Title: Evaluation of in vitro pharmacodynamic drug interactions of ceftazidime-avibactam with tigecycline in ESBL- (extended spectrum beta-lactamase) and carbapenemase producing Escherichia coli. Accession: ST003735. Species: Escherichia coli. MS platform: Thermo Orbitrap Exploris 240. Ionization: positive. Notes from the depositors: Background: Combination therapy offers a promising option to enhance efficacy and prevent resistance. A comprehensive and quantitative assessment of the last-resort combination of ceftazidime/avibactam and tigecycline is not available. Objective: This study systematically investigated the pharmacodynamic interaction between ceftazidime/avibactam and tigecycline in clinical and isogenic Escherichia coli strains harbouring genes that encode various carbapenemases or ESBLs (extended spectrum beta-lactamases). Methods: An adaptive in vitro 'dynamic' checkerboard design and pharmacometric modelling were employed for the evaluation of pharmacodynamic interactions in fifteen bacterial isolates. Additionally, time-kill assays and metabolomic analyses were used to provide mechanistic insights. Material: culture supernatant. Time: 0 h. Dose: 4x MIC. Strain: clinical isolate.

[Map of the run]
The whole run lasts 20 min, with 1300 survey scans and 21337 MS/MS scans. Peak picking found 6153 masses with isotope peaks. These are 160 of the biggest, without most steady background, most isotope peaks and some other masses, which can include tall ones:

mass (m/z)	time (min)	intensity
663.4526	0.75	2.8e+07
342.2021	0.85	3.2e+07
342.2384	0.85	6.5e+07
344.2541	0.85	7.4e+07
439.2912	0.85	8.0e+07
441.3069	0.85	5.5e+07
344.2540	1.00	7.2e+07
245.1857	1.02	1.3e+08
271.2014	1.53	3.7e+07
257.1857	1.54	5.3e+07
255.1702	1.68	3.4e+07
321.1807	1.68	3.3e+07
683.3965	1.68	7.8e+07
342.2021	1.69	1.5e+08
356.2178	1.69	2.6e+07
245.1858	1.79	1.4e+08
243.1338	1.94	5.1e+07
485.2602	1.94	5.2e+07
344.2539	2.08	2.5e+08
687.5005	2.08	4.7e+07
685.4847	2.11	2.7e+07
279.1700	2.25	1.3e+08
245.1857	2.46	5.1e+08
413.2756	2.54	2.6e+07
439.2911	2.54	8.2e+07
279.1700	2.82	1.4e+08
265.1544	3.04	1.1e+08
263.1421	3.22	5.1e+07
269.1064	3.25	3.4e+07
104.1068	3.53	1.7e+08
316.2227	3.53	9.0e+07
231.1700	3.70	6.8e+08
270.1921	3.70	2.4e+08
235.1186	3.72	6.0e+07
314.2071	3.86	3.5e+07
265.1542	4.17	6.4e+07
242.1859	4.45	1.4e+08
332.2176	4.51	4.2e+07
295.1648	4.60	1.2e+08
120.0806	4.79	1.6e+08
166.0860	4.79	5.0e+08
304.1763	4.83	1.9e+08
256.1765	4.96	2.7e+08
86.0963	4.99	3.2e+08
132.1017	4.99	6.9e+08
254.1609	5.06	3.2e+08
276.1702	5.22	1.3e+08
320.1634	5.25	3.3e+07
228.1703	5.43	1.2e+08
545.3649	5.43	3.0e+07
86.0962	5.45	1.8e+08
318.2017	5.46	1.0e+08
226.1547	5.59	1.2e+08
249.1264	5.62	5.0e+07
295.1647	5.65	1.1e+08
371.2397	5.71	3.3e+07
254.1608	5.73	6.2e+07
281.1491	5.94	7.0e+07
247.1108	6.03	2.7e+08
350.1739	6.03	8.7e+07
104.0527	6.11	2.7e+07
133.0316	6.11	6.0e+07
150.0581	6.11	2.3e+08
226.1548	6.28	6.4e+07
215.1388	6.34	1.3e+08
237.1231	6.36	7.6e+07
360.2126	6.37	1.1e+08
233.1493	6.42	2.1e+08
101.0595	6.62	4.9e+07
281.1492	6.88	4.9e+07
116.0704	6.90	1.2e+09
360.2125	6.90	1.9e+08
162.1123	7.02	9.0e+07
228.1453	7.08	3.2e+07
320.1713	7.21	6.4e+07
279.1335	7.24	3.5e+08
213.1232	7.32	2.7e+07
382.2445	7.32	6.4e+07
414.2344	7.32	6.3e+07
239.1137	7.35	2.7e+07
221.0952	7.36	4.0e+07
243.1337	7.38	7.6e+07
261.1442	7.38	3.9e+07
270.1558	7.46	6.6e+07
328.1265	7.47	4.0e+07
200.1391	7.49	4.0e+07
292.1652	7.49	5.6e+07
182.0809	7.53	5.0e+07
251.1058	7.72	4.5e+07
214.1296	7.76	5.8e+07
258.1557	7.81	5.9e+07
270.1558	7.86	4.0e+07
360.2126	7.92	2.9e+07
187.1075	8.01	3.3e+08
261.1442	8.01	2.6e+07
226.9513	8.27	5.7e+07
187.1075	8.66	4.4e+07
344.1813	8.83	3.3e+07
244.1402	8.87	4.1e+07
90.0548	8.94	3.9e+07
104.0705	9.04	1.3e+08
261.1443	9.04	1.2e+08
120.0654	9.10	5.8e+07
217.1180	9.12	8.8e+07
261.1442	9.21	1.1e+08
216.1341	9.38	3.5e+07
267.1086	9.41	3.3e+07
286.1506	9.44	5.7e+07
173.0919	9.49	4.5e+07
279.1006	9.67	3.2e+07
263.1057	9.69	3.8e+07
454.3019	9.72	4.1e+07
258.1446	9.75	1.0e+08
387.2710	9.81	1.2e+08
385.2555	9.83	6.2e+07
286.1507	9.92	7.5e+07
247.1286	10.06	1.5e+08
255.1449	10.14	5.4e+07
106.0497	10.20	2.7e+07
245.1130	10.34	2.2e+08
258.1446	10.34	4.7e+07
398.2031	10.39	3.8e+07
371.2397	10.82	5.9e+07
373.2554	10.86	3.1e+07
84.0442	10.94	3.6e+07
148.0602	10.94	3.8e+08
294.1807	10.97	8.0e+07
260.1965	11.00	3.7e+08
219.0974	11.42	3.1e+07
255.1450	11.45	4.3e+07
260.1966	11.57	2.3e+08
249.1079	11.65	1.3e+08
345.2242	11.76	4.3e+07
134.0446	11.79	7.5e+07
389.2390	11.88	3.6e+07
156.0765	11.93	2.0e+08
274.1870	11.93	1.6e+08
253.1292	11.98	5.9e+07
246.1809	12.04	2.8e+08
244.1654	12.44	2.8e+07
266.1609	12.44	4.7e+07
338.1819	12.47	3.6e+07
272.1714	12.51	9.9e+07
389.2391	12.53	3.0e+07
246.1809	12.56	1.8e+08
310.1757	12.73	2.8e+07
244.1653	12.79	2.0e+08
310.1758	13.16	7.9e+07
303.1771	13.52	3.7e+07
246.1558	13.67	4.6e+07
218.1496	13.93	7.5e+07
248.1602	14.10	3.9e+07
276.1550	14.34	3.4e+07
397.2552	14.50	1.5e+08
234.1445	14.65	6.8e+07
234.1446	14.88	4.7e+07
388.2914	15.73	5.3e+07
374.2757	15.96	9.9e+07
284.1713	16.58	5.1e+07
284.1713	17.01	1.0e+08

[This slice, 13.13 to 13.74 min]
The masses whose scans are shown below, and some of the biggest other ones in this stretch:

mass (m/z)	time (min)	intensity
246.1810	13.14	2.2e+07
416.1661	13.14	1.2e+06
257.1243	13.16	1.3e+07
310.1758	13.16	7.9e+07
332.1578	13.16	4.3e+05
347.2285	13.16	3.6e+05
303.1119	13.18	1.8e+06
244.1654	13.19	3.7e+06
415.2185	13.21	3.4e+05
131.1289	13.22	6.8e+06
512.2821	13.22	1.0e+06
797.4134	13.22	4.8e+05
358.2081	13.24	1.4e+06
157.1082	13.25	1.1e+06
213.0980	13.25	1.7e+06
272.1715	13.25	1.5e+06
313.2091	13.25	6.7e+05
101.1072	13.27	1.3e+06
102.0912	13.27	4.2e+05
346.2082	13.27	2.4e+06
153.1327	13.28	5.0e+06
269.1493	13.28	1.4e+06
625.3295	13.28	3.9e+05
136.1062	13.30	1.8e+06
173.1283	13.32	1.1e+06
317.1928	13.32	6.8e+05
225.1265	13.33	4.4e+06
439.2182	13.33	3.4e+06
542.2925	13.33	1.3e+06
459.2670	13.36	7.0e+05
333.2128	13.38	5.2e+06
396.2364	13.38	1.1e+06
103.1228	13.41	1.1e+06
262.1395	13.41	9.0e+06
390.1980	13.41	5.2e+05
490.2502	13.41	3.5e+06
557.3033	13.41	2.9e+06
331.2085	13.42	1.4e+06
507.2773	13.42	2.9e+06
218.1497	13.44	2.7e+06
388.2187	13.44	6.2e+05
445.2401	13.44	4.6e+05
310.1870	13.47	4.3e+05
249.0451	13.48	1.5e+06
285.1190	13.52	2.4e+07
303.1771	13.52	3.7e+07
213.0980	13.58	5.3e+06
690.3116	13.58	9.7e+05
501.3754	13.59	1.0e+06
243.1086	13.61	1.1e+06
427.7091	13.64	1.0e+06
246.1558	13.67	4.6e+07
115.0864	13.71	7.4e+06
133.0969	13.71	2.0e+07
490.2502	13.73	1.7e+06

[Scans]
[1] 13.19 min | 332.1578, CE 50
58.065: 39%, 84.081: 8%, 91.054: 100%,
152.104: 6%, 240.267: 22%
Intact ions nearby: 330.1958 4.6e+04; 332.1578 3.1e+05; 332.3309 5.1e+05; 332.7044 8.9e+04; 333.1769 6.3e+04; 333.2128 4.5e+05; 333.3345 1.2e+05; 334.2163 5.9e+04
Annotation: Tentatively H-Lys-Tyr-OH, NCCCCC(N)C(=O)NC(Cc1ccc(O)cc1)C(=O)O or a related isomer (C15H23N3O4, [M+Na]+). (p = 0.53) Class: Carboxylic acids and derivatives. This ion alone may not settle the call. The spectrum may be mixed.

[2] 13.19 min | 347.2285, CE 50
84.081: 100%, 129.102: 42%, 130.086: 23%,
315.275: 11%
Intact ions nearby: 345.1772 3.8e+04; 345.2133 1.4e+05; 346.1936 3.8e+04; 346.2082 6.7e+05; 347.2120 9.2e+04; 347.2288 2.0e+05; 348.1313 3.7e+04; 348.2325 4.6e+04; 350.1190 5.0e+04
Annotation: Ion formula C15H31N4O5+; adduct and structure open. (p = 0.92).
Structure candidates for C15H30N4O5 [M+H]+, most likely first: Lys-Val-Thr, CC(C)C(NC(=O)C(N)CCCCN)C(=O)NC(C(=O)O)C(C)O: 0.15; threonylvalyllysine, CC(C)C(NC(=O)C(N)C(C)O)C(=O)NC(CCCCN)C(=O)O: 0.08; Thr-Lys-Val, CC(C)C(NC(=O)C(CCCCN)NC(=O)C(N)C(C)O)C(=O)O: 0.06; Val-Lys-Thr, CC(C)C(N)C(=O)NC(CCCCN)C(=O)NC(C(=O)O)C(C)O: 0.05; not listed: 0.66

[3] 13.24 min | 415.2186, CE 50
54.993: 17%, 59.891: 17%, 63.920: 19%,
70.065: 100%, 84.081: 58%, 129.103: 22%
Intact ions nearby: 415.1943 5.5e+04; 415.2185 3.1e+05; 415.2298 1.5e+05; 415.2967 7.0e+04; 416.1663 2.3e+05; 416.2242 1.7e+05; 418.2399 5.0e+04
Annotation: Low-mass fragments fit 129.103 C6H13N2O+, 84.081 C5H10N+, 70.065 C4H8N+. Possible markers: 84.081 (lysine or pipecolate immonium), 70.065 (proline immonium).

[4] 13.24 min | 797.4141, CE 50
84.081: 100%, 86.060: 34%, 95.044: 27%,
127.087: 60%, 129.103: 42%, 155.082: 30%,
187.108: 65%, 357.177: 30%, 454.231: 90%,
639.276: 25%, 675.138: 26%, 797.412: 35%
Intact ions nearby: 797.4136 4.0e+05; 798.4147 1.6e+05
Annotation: Low-mass fragments fit 129.103 C6H13N2O+, 127.087 C6H11N2O+, 86.060 C4H8NO+, 84.081 C5H10N+. Possible markers: 84.081 (lysine or pipecolate immonium).

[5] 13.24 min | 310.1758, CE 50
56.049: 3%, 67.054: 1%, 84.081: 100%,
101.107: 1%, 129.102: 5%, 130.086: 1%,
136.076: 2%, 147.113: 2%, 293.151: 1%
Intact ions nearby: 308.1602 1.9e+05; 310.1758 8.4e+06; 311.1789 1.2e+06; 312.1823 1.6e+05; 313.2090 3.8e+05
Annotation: Appears at about the same time as scan 1, and together they fit one molecule, C15H23N3O4, as [M+Na]+ there and [M+H]+ here. Tentatively H-Lys-Tyr-OH, NCCCCC(N)C(=O)NC(Cc1ccc(O)cc1)C(=O)O or a related isomer (C15H23N3O4, [M+H]+). (p = 0.53). Class: Carboxylic acids and derivatives.
Structure candidates for C15H23N3O4 [M+H]+, most likely first: H-Lys-Tyr-OH, NCCCCC(N)C(=O)NC(Cc1ccc(O)cc1)C(=O)O: 0.47; tyrosyllysine, NCCCCC(NC(=O)C(N)Cc1ccc(O)cc1)C(=O)O: 0.07; not listed: 0.46

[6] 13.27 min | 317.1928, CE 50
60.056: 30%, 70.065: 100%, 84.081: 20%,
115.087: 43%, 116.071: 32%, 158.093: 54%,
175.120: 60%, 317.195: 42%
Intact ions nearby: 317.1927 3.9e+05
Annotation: C12H25N6O4+; most likely C12H24N6O4 as [M+H]+. No structure assigned. (p = 0.99).
Structure candidates for C12H24N6O4 [M+H]+, most likely first: alanylalanylarginine, CC(N)C(=O)NC(C)C(=O)NC(CCCN=C(N)N)C(=O)O: 0.39; not listed: 0.61

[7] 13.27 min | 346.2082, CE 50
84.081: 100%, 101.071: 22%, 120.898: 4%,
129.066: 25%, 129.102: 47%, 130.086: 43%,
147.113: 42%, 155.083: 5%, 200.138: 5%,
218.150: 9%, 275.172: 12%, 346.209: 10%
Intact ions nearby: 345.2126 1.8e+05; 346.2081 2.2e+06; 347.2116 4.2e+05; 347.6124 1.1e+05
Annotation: C14H28N5O5+; most likely C14H27N5O5 as [M+H]+. No structure assigned. (p = 0.99).
Structure candidates for C14H27N5O5 [M+H]+, most likely first: CC(N)C(=O)NCC(=O)NC(C)C(=O)NC(CCCCN)C(=O)O (in silico): 0.18; not listed: 0.82

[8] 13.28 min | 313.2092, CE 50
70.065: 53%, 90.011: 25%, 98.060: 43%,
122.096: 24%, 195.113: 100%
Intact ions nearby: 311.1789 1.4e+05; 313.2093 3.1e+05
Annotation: Low-mass fragments fit 98.060 C5H8NO+, 70.065 C4H8N+. Possible markers: 70.065 (proline immonium).

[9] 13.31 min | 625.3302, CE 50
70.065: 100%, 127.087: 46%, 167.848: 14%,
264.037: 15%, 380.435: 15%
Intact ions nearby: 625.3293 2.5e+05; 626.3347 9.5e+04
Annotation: Low-mass fragments fit 127.087 C6H11N2O+, 70.065 C4H8N+. Possible markers: 70.065 (proline immonium).

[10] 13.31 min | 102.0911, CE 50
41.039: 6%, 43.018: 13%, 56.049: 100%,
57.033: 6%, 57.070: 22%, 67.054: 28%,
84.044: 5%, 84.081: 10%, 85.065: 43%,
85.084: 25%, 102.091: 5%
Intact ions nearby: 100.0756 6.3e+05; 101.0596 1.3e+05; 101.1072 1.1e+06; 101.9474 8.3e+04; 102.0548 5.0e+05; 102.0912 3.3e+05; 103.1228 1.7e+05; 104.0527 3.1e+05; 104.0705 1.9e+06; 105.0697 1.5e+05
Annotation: Ion formula C5H12NO+; adduct and structure open. (p = 1.00)

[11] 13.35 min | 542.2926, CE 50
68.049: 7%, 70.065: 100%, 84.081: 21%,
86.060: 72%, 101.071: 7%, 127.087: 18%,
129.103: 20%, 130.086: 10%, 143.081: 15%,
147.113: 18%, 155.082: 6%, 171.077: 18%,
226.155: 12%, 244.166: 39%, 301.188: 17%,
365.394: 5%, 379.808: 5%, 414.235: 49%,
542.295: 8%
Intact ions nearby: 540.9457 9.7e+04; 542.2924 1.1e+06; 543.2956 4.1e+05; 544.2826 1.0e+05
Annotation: Assigned product ions: 414.235 C18H32N5O6+, 244.166 C11H22N3O3+, 86.060 C4H8NO+, 70.065 C4H8N+. C23H40N7O8+; most likely C23H39N7O8 as [M+H]+. No structure assigned. (p = 0.99). Class: Polypeptides.
Structure candidates for C23H39N7O8 [M+H]+, most likely first: CC(NC(=O)CN)C(=O)N1CC(O)CC1C(=O)NCC(=O)N1CCCC1C(=O)NC(CCCCN)C(=O)O (in silico): 0.12; not listed: 0.88

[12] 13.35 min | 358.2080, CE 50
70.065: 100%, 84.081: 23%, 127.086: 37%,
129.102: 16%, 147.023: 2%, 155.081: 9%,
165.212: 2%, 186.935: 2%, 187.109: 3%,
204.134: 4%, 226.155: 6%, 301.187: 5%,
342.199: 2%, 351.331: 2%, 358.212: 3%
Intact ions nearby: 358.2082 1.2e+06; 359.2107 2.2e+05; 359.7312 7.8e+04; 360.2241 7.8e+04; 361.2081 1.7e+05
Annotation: Assigned product ions: 226.155 C11H20N3O2+, 155.081 C7H11N2O2+, 129.102 C6H13N2O+, 127.086 C6H11N2O+, 84.081 C5H10N+, 70.065 C4H8N+. C15H28N5O5+; most likely C15H27N5O5 as [M+H]+. No structure assigned. (p = 1.00)

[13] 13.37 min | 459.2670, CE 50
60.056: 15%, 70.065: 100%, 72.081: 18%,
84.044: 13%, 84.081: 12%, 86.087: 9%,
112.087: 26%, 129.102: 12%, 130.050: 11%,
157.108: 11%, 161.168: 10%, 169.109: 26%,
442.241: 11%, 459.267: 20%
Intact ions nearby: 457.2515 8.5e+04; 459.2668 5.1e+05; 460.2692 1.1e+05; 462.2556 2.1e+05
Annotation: C18H35N8O6+; most likely C18H34N8O6 as [M+H]+. No structure assigned. (p = 0.97)

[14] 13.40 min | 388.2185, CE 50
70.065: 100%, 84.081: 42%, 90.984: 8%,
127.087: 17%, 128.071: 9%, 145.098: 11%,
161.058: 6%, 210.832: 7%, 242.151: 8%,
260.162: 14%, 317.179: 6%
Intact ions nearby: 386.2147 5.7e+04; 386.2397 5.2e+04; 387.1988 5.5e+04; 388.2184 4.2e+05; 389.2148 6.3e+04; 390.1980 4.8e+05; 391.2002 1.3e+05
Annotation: Assigned ions: 145.098 C6H13N2O2+, 128.071 C6H10NO2+, 127.087 C6H11N2O+, 84.081 C5H10N+, 70.065 C4H8N+. C16H30N5O6+; most likely C16H29N5O6 as [M+H]+. No structure assigned. (p = 0.96) Class: Polypeptides.

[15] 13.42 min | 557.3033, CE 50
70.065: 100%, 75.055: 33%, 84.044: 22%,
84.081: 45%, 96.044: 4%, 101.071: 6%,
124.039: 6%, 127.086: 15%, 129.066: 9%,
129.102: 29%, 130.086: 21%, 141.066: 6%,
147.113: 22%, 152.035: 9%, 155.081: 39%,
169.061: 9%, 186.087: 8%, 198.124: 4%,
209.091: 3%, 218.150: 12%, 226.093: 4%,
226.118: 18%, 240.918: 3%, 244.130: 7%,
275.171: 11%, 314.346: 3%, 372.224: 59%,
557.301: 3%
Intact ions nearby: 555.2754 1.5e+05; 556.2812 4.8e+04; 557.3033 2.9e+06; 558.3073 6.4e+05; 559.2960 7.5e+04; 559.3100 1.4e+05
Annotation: Fragments: 372.224 C16H30N5O5+, 84.081 C5H10N+, 70.065 C4H8N+. C23H41N8O8+; most likely C23H40N8O8 as [M+H]+. No structure assigned. (p = 1.00).
Structure candidates for C23H40N8O8 [M+H]+, most likely first: CC(NC(=O)CNC(=O)C1CCCN1C(=O)C(CCC(N)=O)NC(=O)CN)C(=O)NC(CCCCN)C(=O)O (in silico): 0.16; not listed: 0.84

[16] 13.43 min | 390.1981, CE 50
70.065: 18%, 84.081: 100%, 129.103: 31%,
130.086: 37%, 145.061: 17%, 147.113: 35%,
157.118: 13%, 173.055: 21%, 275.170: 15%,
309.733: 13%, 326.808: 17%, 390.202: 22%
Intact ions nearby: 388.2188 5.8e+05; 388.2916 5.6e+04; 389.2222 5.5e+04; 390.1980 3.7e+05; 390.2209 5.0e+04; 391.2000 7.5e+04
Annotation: C15H28N5O7+; most likely C15H27N5O7 as [M+H]+. No structure assigned. (p = 0.98) Class: Polypeptides.

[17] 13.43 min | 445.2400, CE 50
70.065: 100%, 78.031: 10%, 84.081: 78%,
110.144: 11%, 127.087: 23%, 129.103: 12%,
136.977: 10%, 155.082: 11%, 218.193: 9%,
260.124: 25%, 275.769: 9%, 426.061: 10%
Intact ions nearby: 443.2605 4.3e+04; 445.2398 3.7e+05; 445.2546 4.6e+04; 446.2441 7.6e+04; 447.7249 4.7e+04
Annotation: C18H33N6O7+; most likely C18H32N6O7 as [M+H]+. No structure assigned. (p = 0.97) Class: Polypeptides.

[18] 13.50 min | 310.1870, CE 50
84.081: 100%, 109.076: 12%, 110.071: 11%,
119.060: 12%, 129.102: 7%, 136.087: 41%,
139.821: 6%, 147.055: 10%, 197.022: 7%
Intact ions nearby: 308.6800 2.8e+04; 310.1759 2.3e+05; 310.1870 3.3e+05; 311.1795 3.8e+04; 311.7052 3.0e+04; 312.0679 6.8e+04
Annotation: C14H24N5O3+; most likely C14H23N5O3 as [M+H]+. No structure assigned. (p = 0.97). Class: Carboxylic acids and derivatives.
Structure candidates for C14H23N5O3 [M+H]+, most likely first: NCCCCC(NC(=O)C(N)Cc1ccc(N)nc1)C(=O)O (in silico): 0.18; not listed: 0.82

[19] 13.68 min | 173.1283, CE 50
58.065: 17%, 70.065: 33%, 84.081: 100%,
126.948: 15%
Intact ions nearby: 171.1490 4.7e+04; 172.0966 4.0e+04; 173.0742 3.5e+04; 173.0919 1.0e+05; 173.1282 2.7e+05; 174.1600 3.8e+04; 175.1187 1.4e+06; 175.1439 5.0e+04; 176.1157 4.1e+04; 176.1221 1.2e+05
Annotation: C8H17N2O2+; most likely C8H16N2O2 as [M+H]+. No structure assigned. (p = 0.92)

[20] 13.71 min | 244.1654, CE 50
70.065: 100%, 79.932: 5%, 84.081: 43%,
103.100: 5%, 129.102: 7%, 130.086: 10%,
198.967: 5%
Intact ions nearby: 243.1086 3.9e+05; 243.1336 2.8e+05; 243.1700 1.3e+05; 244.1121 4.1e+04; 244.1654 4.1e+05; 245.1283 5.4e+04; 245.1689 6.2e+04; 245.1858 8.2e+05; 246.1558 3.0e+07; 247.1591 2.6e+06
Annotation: Tentatively Lysylproline, NCCCCC(N)C(=O)N1CCCC1C(=O)O or a related isomer (C11H21N3O3, [M+H]+). (p = 0.50).
Structure candidates for C11H21N3O3 [M+H]+, most likely first: Lysylproline, NCCCCC(N)C(=O)N1CCCC1C(=O)O: 0.16; prolyllysine, NCCCCC(NC(=O)C1CCCN1)C(=O)O: 0.14; not listed: 0.70

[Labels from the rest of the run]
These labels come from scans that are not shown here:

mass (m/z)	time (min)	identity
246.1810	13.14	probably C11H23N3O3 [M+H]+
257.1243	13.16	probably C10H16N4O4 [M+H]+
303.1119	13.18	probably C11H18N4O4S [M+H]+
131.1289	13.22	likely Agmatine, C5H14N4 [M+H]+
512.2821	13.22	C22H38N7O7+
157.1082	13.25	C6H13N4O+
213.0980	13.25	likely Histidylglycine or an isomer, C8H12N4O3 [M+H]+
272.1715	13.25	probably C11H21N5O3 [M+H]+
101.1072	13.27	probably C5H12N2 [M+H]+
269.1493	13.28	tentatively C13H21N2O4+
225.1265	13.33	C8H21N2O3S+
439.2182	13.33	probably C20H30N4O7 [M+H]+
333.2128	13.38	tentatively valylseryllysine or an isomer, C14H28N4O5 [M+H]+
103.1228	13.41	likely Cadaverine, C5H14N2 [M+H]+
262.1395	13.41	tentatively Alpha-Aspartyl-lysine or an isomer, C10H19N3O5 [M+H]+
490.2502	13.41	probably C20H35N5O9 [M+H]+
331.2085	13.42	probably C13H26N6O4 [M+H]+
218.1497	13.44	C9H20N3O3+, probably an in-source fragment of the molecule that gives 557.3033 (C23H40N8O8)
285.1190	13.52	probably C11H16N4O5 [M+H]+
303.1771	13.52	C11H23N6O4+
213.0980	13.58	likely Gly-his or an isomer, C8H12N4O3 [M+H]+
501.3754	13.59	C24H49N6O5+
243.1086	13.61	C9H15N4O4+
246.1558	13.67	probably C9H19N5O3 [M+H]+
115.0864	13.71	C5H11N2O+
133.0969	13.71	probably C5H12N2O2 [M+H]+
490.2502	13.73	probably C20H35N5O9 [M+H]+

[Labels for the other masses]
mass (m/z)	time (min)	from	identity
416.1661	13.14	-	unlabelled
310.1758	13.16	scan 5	tentatively H-Lys-Tyr-OH or an isomer, C15H23N3O4 [M+H]+
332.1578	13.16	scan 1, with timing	probably [M+Na]+ of the molecule that gives 310.1758 (tentatively H-Lys-Tyr-OH or an isomer)
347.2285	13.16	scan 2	C15H31N4O5+
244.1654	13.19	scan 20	tentatively Lysylproline or an isomer, C11H21N3O3 [M+H]+
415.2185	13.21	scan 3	unlabelled
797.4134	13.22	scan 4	unlabelled
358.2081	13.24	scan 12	probably C15H27N5O5 [M+H]+
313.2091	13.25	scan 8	unlabelled
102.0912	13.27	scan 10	C5H12NO+
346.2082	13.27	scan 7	probably C14H27N5O5 [M+H]+
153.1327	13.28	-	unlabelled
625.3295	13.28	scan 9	unlabelled
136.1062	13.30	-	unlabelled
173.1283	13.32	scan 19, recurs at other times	probably C8H16N2O2 [M+H]+ (perhaps background, or a peak's tail)
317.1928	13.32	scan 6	probably C12H24N6O4 [M+H]+
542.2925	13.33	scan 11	probably C23H39N7O8 [M+H]+
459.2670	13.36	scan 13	probably C18H34N8O6 [M+H]+
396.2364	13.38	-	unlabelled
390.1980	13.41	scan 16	probably C15H27N5O7 [M+H]+
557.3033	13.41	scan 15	probably C23H40N8O8 [M+H]+
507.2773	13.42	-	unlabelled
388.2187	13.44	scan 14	probably C16H29N5O6 [M+H]+
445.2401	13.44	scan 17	probably C18H32N6O7 [M+H]+
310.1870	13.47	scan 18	probably C14H23N5O3 [M+H]+
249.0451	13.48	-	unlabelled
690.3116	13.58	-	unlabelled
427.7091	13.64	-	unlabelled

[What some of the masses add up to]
- At 13.16 min, 2 masses probably come from one molecule, tentatively H-Lys-Tyr-OH or an isomer (C15H23N3O4): 310.1758 [M+H]+ and 332.1578 [M+Na]+.
- At 13.41 min, 2 masses probably come from one molecule, C23H40N8O8: 557.3033 [M+H]+ and 218.1497 fragment.